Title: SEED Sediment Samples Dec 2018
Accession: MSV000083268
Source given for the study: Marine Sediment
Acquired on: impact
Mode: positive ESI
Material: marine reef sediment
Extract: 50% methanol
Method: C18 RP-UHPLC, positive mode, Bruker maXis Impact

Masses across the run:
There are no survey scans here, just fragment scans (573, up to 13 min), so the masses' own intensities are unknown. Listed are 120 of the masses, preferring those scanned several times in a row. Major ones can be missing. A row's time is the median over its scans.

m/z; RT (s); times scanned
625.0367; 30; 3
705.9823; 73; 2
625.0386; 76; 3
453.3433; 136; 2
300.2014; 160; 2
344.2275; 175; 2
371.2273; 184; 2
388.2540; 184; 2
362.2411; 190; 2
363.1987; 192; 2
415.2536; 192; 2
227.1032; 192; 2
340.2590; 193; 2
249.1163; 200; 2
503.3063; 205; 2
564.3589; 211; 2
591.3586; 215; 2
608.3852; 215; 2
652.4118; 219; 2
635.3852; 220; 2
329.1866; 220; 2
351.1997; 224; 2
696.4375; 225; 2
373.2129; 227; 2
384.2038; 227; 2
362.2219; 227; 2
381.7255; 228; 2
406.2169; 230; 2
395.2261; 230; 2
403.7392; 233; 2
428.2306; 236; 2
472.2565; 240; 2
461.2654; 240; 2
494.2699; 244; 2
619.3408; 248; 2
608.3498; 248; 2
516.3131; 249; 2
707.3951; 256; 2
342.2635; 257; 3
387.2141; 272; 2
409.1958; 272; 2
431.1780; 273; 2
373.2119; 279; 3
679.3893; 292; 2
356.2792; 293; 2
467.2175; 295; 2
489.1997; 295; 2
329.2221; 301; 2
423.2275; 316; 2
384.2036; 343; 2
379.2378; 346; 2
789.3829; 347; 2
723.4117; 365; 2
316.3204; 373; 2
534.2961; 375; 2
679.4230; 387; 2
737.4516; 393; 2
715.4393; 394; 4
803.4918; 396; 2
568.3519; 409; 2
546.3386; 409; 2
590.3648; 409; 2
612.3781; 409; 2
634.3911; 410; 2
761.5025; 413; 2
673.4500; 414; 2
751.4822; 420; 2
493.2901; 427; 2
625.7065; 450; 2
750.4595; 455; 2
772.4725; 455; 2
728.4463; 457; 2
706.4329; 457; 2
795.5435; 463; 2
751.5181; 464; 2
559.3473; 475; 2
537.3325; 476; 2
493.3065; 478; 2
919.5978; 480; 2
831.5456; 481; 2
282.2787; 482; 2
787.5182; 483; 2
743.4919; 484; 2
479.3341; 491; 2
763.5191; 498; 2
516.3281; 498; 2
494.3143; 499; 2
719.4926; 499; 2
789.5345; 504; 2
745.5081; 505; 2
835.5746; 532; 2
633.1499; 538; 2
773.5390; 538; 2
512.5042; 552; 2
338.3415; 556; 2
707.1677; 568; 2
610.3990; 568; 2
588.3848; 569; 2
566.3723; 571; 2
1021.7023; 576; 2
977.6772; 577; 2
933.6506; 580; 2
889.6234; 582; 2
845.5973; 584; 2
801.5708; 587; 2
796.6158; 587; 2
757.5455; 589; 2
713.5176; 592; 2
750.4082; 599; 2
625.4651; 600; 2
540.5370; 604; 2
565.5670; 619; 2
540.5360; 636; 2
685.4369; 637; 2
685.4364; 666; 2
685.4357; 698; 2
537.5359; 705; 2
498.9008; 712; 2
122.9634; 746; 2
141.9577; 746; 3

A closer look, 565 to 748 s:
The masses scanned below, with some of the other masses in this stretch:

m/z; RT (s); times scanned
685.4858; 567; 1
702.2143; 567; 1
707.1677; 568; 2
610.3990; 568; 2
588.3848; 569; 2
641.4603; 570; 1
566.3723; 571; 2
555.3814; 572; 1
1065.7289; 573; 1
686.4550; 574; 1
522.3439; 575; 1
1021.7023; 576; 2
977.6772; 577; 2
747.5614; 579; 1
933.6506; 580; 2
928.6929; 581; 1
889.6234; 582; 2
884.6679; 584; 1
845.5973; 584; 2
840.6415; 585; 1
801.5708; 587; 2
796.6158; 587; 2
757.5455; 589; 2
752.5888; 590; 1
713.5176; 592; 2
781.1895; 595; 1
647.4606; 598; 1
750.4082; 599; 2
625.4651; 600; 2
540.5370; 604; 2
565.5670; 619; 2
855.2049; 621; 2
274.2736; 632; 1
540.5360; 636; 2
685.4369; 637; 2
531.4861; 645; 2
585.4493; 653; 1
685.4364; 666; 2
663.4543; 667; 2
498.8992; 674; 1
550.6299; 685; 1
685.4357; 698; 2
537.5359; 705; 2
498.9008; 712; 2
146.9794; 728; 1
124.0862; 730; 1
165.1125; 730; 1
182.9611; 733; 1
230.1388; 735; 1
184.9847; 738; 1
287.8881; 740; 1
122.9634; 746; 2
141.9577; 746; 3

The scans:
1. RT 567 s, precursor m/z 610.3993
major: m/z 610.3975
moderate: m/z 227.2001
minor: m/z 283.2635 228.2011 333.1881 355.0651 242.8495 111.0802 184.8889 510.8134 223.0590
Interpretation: Fragments with one fitting formula: 111.0802 C7H11O+. Tentative formulas, best first: C30H62NO7P2+, score 0.20. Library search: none.

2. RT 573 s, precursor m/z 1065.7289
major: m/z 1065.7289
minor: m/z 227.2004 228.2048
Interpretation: Tentative composition C56H105O18+. This ion alone may not settle the call.
Peak assignments:
  227.2004 C14H27O2+
  1065.7289 C56H105O18+ precursor

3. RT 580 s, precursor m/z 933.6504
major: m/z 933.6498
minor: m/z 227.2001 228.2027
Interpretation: Tentative composition C48H94NaO15+. This ion alone may not settle the call.
Peak assignments:
  227.2001 C14H27O2+
  933.6498 C48H94NaO15+ precursor

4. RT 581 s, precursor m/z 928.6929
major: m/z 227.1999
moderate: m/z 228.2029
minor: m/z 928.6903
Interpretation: Ion C48H98NO15+, likely [M+NH4]+ of C48H94O15; structure open.
Candidates for C48H94O15 [M+NH4]+, with the chance of each:
  CCCCCCCCCCCC(=O)OCCOCCOCCOCCOCCOCCOCCOCCOCCOCCOCCOCCOC(=O)CCCCCCCCCCC: 0.41
  something else: 0.59
Peak assignments:
  227.1999 C14H27O2+
  928.6903 C48H98NO15+ precursor

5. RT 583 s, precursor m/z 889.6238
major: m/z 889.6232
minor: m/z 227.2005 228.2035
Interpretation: Tentative composition C46H90NaO14+. This scan alone may not settle the call.
Candidates for C46H90O14 [M+Na]+, with the chance of each:
  CCCCCCCCCCCC(=O)OCCOCCOCCOCCOCCOCCOCCOCCOCCOCCOCCOC(=O)CCCCCCCCCCC: 0.29
  something else: 0.71
Peak assignments:
  227.2005 C14H27O2+
  889.6232 C46H90NaO14+ precursor

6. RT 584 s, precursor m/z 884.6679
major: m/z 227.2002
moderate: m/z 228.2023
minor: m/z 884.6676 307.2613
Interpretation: Likely CCCCCCCCCCCC(=O)OCCOCCOCCOCCOCCOCCOCCOCCOCCOCCOCCOC(=O)CCCCCCCCCCC or a close isomer (C46H90O14, [M+NH4]+). Likely class: Glycerolipids.
Peak assignments:
  227.2002 C14H27O2+
  307.2613 C20H35O2+
  884.6676 C46H94NO14+ precursor

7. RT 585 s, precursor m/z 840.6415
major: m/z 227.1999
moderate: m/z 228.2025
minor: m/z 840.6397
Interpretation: Likely CCCCCCCCCCCC(=O)OCCOCCOCCOCCOCCOCCOCCOCCOCCOCCOC(=O)CCCCCCCCCCC or a close isomer (C44H86O13, [M+NH4]+).
Peak assignments:
  227.1999 C14H27O2+
  840.6397 C44H90NO13+ precursor

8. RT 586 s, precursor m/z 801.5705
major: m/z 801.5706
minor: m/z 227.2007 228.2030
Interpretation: Tentative composition C42H82NaO12+. This ion alone may not settle the call.

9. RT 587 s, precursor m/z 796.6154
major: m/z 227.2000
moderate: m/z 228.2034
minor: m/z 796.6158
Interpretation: [M+NH4]+ of C42H82O12; a weak lead is CCCCCCCCCCCC(=O)OCCOCCOCCOCCOCCOCCOCCOCCOCCOC(=O)CCCCCCCCCCC or something close to it.
Peak assignments:
  227.2000 C14H27O2+
  796.6158 C42H86NO12+ precursor

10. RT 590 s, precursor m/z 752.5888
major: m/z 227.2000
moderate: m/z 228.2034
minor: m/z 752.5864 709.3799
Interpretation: Tentative formulas, best first: C40H82NO11+, score 0.13. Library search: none.

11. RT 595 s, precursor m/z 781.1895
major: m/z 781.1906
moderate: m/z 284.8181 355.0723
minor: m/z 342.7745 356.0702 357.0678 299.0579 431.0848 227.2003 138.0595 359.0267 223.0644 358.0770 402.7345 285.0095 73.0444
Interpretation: Likely siloxane background ion. This scan alone may not settle the call.

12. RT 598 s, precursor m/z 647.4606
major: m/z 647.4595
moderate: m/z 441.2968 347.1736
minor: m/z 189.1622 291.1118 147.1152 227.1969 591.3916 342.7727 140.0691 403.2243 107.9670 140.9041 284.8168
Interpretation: Composition C42H64O3P+; not identified further. This scan alone may not settle the call.

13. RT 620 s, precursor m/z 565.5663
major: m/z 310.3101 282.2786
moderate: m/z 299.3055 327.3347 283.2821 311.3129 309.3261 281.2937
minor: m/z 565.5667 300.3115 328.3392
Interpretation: Likely N-[2-(hexadecanoylamino)ethyl]octadecanamide, CCCCCCCCCCCCCCCCCC(=O)NCCNC(=O)CCCCCCCCCCCCCCC or a close isomer (C36H72N2O2, [M+H]+). Likely class: Fatty Acyls.
Peak assignments:
  281.2937 C18H37N2+
  282.2786 C18H36NO+
  299.3055 C18H39N2O+
  309.3261 C20H41N2+
  310.3101 C20H40NO+
  327.3347 C20H43N2O+
  565.5667 C36H73N2O2+ precursor

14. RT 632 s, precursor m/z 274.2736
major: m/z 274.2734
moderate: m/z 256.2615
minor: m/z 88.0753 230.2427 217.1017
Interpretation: [M+H]+ of C16H35NO2; a weak lead is Lauryldiethanolamine, CCCCCCCCCCCCN(CCO)CCO or something close to it.
Candidates for C16H35NO2 [M+H]+, with the chance of each:
  Lauryldiethanolamine, CCCCCCCCCCCCN(CCO)CCO: 0.48
  something else: 0.52
Peak assignments:
  88.0753 C4H10NO+ (C12H26O lost)
  256.2615 C16H34NO+ (H2O lost)
  274.2734 C16H36NO2+ precursor

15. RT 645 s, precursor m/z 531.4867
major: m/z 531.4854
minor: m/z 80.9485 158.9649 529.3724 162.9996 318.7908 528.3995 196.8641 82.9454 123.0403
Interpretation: Composition C32H64N2NaO2+; not identified further. This ion alone may not settle the call.

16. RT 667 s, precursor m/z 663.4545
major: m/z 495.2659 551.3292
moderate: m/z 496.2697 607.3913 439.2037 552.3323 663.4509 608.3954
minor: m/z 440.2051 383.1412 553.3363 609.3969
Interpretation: [M+H]+ of C42H63O4P, probably Tris(2,4-di-tert-butylphenyl)phosphate, CC(C)(C)c1ccc(OP(=O)(Oc2ccc(C(C)(C)C)cc2C(C)(C)C)Oc2ccc(C(C)(C)C)cc2C(C)(C)C)c(C(C)(C)C)c1.

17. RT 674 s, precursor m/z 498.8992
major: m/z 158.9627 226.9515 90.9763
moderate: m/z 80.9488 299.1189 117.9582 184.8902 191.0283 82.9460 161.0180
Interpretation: Likely salt cluster ion.

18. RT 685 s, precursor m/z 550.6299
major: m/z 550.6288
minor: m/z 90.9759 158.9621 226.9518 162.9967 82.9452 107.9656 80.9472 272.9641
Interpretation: Likely inorganic or metal-containing ion.

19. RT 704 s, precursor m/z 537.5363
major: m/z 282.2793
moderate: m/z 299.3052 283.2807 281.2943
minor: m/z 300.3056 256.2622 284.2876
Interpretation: Composition C34H69N2O2+; not identified further.

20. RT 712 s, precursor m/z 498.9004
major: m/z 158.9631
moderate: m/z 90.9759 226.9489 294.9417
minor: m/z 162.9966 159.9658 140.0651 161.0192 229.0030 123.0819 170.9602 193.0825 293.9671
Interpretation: Likely salt cluster ion.

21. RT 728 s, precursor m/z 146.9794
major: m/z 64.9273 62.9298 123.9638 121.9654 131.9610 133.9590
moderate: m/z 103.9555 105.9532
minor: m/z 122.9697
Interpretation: Likely inorganic or metal-containing ion.

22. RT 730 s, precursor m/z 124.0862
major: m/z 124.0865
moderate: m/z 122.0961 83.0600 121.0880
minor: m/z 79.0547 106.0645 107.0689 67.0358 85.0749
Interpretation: Fragments with one fitting formula: 83.0600 C4H7N2+. No confident formula. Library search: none.

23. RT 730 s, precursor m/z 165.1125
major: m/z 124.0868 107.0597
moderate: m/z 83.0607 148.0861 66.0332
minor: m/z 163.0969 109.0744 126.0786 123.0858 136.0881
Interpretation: Neutral losses: NH3 to 148.0861. Fragments with one fitting formula: 163.0969 C8H11N4+, 148.0861 C8H10N3+, 107.0597 C6H7N2+, 66.0332 C4H4N+. No confident formula. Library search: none.

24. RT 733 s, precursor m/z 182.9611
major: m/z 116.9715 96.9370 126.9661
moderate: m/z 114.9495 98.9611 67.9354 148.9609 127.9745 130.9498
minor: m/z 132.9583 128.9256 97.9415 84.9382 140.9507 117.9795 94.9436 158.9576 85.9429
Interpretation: Likely inorganic or metal-containing ion.

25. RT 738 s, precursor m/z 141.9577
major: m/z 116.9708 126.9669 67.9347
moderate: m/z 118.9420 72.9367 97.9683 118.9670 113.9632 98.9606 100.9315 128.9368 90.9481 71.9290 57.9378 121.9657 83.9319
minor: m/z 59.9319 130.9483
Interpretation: Likely inorganic or metal-containing ion.

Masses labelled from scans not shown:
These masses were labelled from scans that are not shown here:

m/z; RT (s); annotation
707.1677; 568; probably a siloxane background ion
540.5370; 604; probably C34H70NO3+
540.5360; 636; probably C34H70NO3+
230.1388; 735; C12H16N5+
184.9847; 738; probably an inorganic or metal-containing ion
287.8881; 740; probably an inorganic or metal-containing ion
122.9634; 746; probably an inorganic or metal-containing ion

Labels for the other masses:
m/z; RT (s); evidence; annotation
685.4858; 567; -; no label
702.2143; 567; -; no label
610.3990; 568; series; likely an ethoxylated polymer, in a series 44.026 Da apart in neutral mass
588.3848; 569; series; likely an ethoxylated polymer, in a series 44.026 Da apart in neutral mass
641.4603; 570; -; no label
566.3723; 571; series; likely an ethoxylated polymer, in a series 44.026 Da apart in neutral mass
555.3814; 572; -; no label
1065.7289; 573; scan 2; tentatively C56H105O18+, in a PEG-type series, so probably a contaminant
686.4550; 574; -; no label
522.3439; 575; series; likely an ethoxylated polymer, in a series 44.026 Da apart in neutral mass
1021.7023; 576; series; likely an ethoxylated polymer, in a series 44.026 Da apart in neutral mass
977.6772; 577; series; likely an ethoxylated polymer, in a series 44.026 Da apart in neutral mass
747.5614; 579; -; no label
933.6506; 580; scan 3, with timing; probably [M+Na]+ of the molecule that gives 928.6929 (C48H94O15)
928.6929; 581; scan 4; probably C48H94O15 [M+NH4]+
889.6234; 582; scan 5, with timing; probably [M+Na]+ of the molecule that gives 884.6679 (C46H90O14), usually a lab contaminant
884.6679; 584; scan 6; likely CCCCCCCCCCCC(=O)OCCOCCOCCOCCOCCOCCOCCOCCOCCOCCOCCOC(=O)CCCCCCCCCCC or an isomer, C46H90O14 [M+NH4]+, usually a lab contaminant
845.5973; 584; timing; probably [M+Na]+ of the molecule that gives 840.6415 (C44H86O13), usually a lab contaminant
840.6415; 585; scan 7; likely CCCCCCCCCCCC(=O)OCCOCCOCCOCCOCCOCCOCCOCCOCCOCCOC(=O)CCCCCCCCCCC or an isomer, C44H86O13 [M+NH4]+, usually a lab contaminant
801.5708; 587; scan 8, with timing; probably [M+Na]+ of the molecule that gives 796.6158 (C42H82O12), usually a lab contaminant
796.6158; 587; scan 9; tentatively CCCCCCCCCCCC(=O)OCCOCCOCCOCCOCCOCCOCCOCCOCCOC(=O)CCCCCCCCCCC or an isomer, C42H82O12 [M+NH4]+, usually a lab contaminant
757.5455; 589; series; likely an ethoxylated polymer, in a series 44.026 Da apart in neutral mass
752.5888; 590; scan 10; no label
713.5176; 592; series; likely an ethoxylated polymer, in a series 44.026 Da apart in neutral mass
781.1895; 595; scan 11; probably a siloxane background ion
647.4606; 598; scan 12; probably C42H64O3P+
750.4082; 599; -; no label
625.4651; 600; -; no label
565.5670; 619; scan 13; likely N-[2-(hexadecanoylamino)ethyl]octadecanamide or an isomer, C36H72N2O2 [M+H]+, usually a lab contaminant
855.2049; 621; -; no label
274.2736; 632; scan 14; tentatively Lauryldiethanolamine or an isomer, C16H35NO2 [M+H]+, usually a lab contaminant
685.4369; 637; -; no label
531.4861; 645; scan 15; probably C32H64N2NaO2+
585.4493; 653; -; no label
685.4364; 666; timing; probably [M+Na]+ of the molecule that gives 663.4543 (likely Tris(2,4-di-tert-butylphenyl)phosphate), usually a lab contaminant
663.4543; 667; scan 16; likely Tris(2,4-di-tert-butylphenyl)phosphate, C42H63O4P [M+H]+, usually a lab contaminant
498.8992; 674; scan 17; probably a salt cluster ion
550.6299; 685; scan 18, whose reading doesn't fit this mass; no label
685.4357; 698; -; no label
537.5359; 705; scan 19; probably C34H69N2O2+
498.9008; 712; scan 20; probably a salt cluster ion
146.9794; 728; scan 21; probably an inorganic or metal-containing ion
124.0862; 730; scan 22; no label
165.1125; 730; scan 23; no label
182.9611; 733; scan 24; probably an inorganic or metal-containing ion
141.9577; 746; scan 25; probably an inorganic or metal-containing ion

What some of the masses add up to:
- At 581 s, 2 masses probably come from one molecule, C48H94O15: 928.6929 [M+NH4]+ and 933.6506 [M+Na]+.
- At 584 s, 2 masses probably come from one molecule, likely CCCCCCCCCCCC(=O)OCCOCCOCCOCCOCCOCCOCCOCCOCCOCCOCCOC(=O)CCCCCCCCCCC or an isomer (C46H90O14), usually a lab contaminant: 884.6679 [M+NH4]+ and 889.6234 [M+Na]+.
- At 585 s, 2 masses probably come from one molecule, likely CCCCCCCCCCCC(=O)OCCOCCOCCOCCOCCOCCOCCOCCOCCOCCOC(=O)CCCCCCCCCCC or an isomer (C44H86O13), usually a lab contaminant: 840.6415 [M+NH4]+ and 845.5973 [M+Na]+.
- At 587 s, 2 masses probably come from one molecule, tentatively CCCCCCCCCCCC(=O)OCCOCCOCCOCCOCCOCCOCCOCCOCCOC(=O)CCCCCCCCCCC or an isomer (C42H82O12), usually a lab contaminant: 796.6158 [M+NH4]+ and 801.5708 [M+Na]+.
- At 667 s, 2 masses probably come from one molecule, likely Tris(2,4-di-tert-butylphenyl)phosphate (C42H63O4P), usually a lab contaminant: 663.4543 [M+H]+ and 685.4364 [M+Na]+.